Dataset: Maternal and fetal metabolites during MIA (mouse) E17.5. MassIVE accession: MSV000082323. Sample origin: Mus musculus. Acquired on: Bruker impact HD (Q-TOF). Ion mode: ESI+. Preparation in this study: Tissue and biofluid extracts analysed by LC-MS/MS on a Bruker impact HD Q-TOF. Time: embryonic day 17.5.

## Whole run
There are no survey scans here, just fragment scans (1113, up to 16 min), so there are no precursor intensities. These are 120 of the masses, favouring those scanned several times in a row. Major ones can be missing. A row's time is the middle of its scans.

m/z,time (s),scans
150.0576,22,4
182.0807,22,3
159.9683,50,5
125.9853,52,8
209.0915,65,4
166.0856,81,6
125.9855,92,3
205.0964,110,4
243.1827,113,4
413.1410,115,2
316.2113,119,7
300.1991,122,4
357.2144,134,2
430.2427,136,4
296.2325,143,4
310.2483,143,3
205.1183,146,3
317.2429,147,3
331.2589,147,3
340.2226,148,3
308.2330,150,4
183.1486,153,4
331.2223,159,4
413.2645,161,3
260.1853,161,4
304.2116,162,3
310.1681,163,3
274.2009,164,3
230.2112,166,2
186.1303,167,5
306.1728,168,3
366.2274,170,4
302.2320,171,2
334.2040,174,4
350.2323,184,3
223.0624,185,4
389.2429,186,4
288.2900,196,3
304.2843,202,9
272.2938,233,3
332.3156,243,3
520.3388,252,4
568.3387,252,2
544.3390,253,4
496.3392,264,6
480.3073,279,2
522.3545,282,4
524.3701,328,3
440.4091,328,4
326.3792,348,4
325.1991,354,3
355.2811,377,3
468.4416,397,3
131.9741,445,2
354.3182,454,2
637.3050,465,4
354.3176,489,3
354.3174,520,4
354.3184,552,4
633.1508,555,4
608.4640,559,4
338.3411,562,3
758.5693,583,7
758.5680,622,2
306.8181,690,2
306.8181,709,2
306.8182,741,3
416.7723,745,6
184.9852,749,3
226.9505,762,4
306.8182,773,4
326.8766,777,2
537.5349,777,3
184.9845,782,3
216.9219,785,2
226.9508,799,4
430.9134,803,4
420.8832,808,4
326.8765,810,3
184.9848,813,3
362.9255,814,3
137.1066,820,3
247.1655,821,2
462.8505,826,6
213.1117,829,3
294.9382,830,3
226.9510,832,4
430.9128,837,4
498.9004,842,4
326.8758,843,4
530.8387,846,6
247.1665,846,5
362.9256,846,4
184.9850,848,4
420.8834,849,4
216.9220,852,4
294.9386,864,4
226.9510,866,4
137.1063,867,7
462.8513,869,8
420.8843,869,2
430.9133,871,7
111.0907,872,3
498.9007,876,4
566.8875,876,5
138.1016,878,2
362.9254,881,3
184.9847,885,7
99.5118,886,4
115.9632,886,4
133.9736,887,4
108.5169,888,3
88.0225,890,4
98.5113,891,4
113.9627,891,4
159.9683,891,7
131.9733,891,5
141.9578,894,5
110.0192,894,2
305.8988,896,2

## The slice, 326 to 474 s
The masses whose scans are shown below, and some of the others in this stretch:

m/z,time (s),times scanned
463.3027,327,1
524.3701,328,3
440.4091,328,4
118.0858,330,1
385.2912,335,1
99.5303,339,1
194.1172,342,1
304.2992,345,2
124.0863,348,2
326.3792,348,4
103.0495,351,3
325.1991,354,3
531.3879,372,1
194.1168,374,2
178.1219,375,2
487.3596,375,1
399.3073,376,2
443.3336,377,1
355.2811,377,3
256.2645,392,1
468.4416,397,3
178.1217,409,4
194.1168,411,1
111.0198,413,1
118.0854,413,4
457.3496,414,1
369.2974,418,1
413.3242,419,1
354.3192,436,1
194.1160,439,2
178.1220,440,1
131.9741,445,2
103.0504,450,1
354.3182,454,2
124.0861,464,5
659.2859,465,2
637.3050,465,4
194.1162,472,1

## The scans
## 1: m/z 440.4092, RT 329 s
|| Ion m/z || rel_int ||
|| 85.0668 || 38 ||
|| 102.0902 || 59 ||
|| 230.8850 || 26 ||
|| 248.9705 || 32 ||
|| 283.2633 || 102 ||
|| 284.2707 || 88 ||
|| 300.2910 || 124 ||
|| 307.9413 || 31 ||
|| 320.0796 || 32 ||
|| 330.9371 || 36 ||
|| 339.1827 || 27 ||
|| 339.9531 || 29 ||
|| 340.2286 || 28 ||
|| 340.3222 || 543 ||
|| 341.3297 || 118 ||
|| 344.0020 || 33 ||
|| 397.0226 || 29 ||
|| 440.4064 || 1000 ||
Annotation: Ion C27H54NO3+, likely [M+H]+ of C27H53NO3; structure open. Likely class: Fatty Acyls.
Peaks:
102.0902 C5H12NO+
283.2633 C18H35O2+ (C9H19NO lost)
300.2910 C18H38NO2+ (C9H16O lost)
340.3222 C21H42NO2+ (C6H12O lost)
440.4064 precursor
Chance of each structure for C27H53NO3 [M+H]+:
CCCCCCCCCCCCCCCC(=O)OCCN1C(C)(C)CC(O)CC1(C)C (in silico): 0.21
none of these: 0.79

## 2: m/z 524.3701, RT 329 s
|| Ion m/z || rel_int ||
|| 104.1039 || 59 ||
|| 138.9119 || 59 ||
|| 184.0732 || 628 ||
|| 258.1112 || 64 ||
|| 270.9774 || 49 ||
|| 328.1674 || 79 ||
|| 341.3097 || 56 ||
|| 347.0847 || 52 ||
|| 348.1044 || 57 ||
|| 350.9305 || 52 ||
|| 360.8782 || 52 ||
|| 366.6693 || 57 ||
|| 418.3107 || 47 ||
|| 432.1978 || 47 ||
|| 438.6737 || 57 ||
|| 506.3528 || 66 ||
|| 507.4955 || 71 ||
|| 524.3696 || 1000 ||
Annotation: Ion formula C26H55NO7P+; adduct and structure open. Likely class: Glycerophospholipids.
Peaks:
184.0732 C5H15NO4P+
418.3107 C22H45NO4P+ (C4H10O3 lost)
524.3696 precursor

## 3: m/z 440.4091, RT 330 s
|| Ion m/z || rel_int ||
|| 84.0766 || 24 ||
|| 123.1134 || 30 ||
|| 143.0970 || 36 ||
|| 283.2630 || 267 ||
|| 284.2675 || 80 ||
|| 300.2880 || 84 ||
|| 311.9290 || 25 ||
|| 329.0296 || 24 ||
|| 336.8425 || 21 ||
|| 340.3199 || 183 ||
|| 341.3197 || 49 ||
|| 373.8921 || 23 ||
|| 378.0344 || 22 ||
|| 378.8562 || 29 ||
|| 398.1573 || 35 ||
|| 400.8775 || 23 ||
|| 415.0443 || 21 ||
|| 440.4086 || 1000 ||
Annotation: Ion formula probably C27H54NO3+.
Peaks:
283.2630 C18H35O2+ (C9H19NO lost)
300.2880 C18H38NO2+ (C9H16O lost)
340.3199 C21H42NO2+ (C6H12O lost)
341.3197 C25H41+
440.4086 precursor

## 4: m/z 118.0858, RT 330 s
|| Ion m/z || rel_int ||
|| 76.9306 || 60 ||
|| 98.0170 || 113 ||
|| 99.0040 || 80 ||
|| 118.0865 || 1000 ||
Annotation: Ion formula probably C5H12NO2+.

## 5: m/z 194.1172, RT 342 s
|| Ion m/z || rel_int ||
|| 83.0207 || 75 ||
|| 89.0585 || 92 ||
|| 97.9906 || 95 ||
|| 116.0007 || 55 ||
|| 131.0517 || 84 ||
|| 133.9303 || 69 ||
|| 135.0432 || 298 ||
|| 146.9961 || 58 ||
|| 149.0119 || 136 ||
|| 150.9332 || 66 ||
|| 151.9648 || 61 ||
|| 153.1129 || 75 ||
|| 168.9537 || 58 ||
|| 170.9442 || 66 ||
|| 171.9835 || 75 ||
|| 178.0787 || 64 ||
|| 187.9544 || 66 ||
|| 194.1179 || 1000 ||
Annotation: Ion formula probably C11H16NO2+.

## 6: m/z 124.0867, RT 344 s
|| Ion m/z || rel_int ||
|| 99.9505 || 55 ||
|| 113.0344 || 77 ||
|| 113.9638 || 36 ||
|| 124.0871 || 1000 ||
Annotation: Ion formula probably C6H10N3+.

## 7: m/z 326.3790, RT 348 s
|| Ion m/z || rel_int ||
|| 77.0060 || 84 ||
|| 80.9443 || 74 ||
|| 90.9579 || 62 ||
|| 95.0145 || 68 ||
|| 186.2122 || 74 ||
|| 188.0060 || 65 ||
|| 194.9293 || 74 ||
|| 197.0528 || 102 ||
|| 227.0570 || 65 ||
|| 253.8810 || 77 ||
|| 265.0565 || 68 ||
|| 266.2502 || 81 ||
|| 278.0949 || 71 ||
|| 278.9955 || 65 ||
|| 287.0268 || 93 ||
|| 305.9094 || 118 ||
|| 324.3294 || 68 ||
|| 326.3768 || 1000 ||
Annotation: Ion formula probably C22H48N+. This scan alone may not settle the call.

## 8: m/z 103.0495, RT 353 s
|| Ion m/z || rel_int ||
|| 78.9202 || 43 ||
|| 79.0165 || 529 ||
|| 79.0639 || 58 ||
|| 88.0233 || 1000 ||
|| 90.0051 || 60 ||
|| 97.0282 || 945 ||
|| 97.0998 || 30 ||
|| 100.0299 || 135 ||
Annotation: Ion formula probably C3H7N2O2+. This scan alone may not settle the call. Some main peaks are unassigned, so the spectrum may be mixed.

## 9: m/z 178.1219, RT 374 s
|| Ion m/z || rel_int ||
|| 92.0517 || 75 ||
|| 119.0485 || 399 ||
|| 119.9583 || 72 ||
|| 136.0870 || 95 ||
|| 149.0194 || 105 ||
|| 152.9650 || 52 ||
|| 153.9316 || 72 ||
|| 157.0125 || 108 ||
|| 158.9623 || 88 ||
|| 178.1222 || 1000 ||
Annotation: Ion formula probably C11H16NO+.

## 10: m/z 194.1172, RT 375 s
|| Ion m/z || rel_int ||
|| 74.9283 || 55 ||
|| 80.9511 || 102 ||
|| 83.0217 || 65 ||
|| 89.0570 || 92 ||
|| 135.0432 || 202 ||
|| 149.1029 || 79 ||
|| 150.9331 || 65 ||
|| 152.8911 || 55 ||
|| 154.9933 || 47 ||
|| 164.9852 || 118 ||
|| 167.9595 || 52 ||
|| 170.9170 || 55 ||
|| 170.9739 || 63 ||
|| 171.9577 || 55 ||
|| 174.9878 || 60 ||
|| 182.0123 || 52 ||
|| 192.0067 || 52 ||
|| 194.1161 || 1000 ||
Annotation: Ion formula probably C11H16NO2+.

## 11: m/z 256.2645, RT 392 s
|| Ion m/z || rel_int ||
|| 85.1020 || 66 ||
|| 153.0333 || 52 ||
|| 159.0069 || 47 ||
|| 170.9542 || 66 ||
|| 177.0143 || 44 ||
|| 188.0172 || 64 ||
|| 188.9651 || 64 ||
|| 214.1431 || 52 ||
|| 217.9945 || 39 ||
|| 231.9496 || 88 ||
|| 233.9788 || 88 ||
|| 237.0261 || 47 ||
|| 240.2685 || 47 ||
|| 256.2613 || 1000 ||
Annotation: Ion formula probably C16H34NO+. This scan alone may not settle the call.

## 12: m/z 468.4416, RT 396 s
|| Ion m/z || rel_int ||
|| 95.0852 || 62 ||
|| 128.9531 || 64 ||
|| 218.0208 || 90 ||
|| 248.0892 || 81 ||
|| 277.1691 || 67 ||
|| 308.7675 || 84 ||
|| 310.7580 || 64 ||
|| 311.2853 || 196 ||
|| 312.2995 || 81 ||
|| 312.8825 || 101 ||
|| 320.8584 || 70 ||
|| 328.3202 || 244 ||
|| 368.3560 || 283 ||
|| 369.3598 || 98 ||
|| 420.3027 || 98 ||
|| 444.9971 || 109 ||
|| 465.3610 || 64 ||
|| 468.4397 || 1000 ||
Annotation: Ion formula probably C29H58NO3+.

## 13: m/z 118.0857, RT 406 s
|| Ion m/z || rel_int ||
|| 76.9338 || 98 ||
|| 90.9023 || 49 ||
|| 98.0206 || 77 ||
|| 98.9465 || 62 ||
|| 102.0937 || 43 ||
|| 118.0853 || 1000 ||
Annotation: Ion formula probably C5H12NO2+. This scan alone may not settle the call.

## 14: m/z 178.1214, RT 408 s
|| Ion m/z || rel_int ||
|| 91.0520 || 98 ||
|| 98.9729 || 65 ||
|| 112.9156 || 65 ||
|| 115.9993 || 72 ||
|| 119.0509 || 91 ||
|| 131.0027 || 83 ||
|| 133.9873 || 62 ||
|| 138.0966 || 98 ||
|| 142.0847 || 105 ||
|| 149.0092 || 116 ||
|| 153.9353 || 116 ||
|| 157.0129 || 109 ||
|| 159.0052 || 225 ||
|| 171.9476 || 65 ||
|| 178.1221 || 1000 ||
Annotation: Ion formula probably C11H16NO+. This scan alone may not settle the call.

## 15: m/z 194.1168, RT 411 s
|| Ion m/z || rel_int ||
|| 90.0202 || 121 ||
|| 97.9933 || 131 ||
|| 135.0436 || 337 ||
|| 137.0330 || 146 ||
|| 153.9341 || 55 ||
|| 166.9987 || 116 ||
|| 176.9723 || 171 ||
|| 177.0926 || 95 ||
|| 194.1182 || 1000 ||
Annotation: Ion formula probably C11H16NO2+.

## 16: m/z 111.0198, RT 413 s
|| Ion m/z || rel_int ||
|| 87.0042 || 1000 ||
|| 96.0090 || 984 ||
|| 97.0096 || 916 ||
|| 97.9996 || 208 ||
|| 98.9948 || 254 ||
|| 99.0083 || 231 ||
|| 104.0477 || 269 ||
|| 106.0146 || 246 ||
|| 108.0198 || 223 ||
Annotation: Not annotated.

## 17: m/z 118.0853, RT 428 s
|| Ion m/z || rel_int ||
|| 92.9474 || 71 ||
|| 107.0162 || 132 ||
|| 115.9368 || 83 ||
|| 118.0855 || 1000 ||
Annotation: Ion formula probably C5H12NO2+. This scan alone may not settle the call.

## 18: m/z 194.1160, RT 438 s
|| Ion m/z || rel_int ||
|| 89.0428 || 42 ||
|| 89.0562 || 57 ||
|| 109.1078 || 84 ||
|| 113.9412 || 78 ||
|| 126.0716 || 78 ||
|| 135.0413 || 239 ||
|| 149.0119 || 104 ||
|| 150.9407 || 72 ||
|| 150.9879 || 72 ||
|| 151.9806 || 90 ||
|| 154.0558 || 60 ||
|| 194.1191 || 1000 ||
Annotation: Ion formula probably C11H16NO2+. This scan alone may not settle the call.

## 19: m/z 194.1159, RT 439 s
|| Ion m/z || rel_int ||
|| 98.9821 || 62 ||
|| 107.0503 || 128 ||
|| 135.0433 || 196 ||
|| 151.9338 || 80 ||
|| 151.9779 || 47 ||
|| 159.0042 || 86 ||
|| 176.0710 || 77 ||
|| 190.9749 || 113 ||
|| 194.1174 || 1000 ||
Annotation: Ion formula probably C11H16NO2+. This scan alone may not settle the call.

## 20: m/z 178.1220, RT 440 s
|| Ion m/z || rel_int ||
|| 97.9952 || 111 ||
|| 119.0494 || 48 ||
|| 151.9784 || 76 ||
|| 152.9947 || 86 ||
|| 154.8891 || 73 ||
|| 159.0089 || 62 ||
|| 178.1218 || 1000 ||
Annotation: Ion formula probably C11H16NO+. This scan alone may not settle the call.

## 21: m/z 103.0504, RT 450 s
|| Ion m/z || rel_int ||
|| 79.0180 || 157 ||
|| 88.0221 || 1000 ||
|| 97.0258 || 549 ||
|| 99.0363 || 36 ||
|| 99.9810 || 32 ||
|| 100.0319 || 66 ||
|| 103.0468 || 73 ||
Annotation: Ion formula probably C3H7N2O2+. Some main peaks are unassigned, so the spectrum may be mixed.

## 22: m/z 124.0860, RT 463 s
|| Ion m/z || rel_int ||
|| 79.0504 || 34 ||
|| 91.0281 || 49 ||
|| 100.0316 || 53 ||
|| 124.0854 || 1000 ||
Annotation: Ion formula probably C6H10N3+. This scan alone may not settle the call.

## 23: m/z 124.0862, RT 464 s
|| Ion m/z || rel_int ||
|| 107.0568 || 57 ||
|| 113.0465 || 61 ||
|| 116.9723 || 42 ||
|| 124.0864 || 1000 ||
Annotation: Ion formula probably C6H10N3+. This scan alone may not settle the call.

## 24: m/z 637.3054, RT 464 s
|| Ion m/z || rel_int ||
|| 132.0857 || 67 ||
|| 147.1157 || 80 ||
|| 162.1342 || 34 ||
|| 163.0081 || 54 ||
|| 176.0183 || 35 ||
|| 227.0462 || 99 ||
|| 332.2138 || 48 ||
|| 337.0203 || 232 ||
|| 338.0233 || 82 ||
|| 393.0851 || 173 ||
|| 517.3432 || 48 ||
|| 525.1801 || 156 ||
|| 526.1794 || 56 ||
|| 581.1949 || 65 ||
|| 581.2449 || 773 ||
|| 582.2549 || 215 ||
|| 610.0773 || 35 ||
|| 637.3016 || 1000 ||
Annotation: Ion formula probably C23H46N6NaO13+.

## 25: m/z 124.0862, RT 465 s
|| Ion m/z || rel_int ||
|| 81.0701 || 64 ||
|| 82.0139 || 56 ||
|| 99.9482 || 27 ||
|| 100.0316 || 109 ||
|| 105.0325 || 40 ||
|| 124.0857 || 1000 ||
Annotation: Ion formula probably C6H10N3+.

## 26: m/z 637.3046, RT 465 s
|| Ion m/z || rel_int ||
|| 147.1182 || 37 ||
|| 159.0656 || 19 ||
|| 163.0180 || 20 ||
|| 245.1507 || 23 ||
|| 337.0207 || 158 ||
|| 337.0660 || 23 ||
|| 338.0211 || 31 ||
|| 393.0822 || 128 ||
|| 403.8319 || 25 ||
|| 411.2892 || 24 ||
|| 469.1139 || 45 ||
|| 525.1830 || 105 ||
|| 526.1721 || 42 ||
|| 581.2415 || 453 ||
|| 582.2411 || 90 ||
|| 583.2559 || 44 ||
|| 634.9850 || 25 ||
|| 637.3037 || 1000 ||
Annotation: Ion formula probably C33H51O8P2+.
Peaks:
147.1182 C11H15+
159.0656 C7H11O4+
469.1139 C21H27O8P2+ (C12H24 lost)
525.1830 C25H35O8P2+ (C8H16 lost)
581.2415 C29H43O8P2+ (C4H8 lost)
583.2559 C29H45O8P2+ (C4H6 lost)
637.3037 precursor
Chance of each structure for C33H50O8P2 [M+H]+:
CC(C)(C)c1ccc(OP2(=O)OCC3(CO2)COP(=O)(Oc2ccc(C(C)(C)C)cc2C(C)(C)C)OC3)c(C(C)(C)C)c1: 0.27
none of these: 0.73

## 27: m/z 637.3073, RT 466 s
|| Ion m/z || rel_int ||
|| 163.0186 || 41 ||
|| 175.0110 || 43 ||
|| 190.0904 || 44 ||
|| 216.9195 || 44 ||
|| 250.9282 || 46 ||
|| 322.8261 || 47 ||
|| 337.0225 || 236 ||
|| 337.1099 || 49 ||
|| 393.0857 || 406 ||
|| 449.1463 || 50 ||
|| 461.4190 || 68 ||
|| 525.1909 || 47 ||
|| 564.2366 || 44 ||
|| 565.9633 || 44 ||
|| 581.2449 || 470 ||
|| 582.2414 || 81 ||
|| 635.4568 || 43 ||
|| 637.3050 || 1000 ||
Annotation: Mass differences fit C4H8 to 581.2449.

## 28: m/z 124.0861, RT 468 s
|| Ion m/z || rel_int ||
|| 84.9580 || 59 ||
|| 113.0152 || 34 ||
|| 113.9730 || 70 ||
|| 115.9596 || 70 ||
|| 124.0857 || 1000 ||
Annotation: Ion formula C6H10N3+; adduct and structure open. This scan alone may not settle the call.

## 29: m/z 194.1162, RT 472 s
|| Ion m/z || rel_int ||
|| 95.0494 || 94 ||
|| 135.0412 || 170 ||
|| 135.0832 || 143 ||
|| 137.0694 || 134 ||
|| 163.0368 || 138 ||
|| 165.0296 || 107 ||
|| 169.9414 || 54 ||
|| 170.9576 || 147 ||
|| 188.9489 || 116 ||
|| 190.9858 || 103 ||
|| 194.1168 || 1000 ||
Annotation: Ion formula probably C11H16NO2+. This scan alone may not settle the call. Some main peaks are unassigned, so the spectrum may be mixed.

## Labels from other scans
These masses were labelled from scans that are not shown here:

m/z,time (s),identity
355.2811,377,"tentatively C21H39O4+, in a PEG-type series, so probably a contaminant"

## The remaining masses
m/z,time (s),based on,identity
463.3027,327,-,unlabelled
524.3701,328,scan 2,C26H55NO7P+
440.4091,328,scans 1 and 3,probably C27H53NO3 [M+H]+
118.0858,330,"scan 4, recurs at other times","tentatively C5H12NO2+ (perhaps background, or a peak's tail)"
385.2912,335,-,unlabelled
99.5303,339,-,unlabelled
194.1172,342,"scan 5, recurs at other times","tentatively C11H16NO2+ (perhaps background, or a peak's tail)"
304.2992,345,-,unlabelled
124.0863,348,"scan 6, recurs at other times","tentatively C6H10N3+ (perhaps background, or a peak's tail)"
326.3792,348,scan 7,tentatively C22H48N+
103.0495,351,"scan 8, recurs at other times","tentatively C3H7N2O2+ (the spectrum may be mixed) (perhaps background, or a peak's tail)"
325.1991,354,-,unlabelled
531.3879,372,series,"probably a PEG-type polymer or detergent, one of a series with steps of C2H4O"
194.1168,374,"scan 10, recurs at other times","tentatively C11H16NO2+ (perhaps background, or a peak's tail)"
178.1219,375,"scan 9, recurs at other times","tentatively C11H16NO+ (perhaps background, or a peak's tail)"
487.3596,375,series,"probably a PEG-type polymer or detergent, one of a series with steps of C2H4O"
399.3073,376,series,"probably a PEG-type polymer or detergent, one of a series with steps of C2H4O"
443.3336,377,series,"probably a PEG-type polymer or detergent, one of a series with steps of C2H4O"
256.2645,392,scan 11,tentatively C16H34NO+
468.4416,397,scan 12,tentatively C29H58NO3+
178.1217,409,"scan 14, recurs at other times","tentatively C11H16NO+ (perhaps background, or a peak's tail)"
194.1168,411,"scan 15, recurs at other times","tentatively C11H16NO2+ (perhaps background, or a peak's tail)"
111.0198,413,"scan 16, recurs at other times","unlabelled (perhaps background, or a peak's tail)"
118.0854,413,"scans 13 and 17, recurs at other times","tentatively C5H12NO2+ (perhaps background, or a peak's tail)"
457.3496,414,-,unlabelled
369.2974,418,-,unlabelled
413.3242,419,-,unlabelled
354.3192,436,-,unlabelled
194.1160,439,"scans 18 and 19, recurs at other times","tentatively C11H16NO2+ (perhaps background, or a peak's tail)"
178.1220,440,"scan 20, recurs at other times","tentatively C11H16NO+ (perhaps background, or a peak's tail)"
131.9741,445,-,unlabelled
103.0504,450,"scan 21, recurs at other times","tentatively C3H7N2O2+ (the spectrum may be mixed) (perhaps background, or a peak's tail)"
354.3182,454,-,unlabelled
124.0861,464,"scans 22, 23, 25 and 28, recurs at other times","tentatively C6H10N3+ (perhaps background, or a peak's tail)"
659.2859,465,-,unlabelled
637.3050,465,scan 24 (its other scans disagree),tentatively C23H46N6NaO13+
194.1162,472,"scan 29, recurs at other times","tentatively C11H16NO2+ (the spectrum may be mixed) (perhaps background, or a peak's tail)"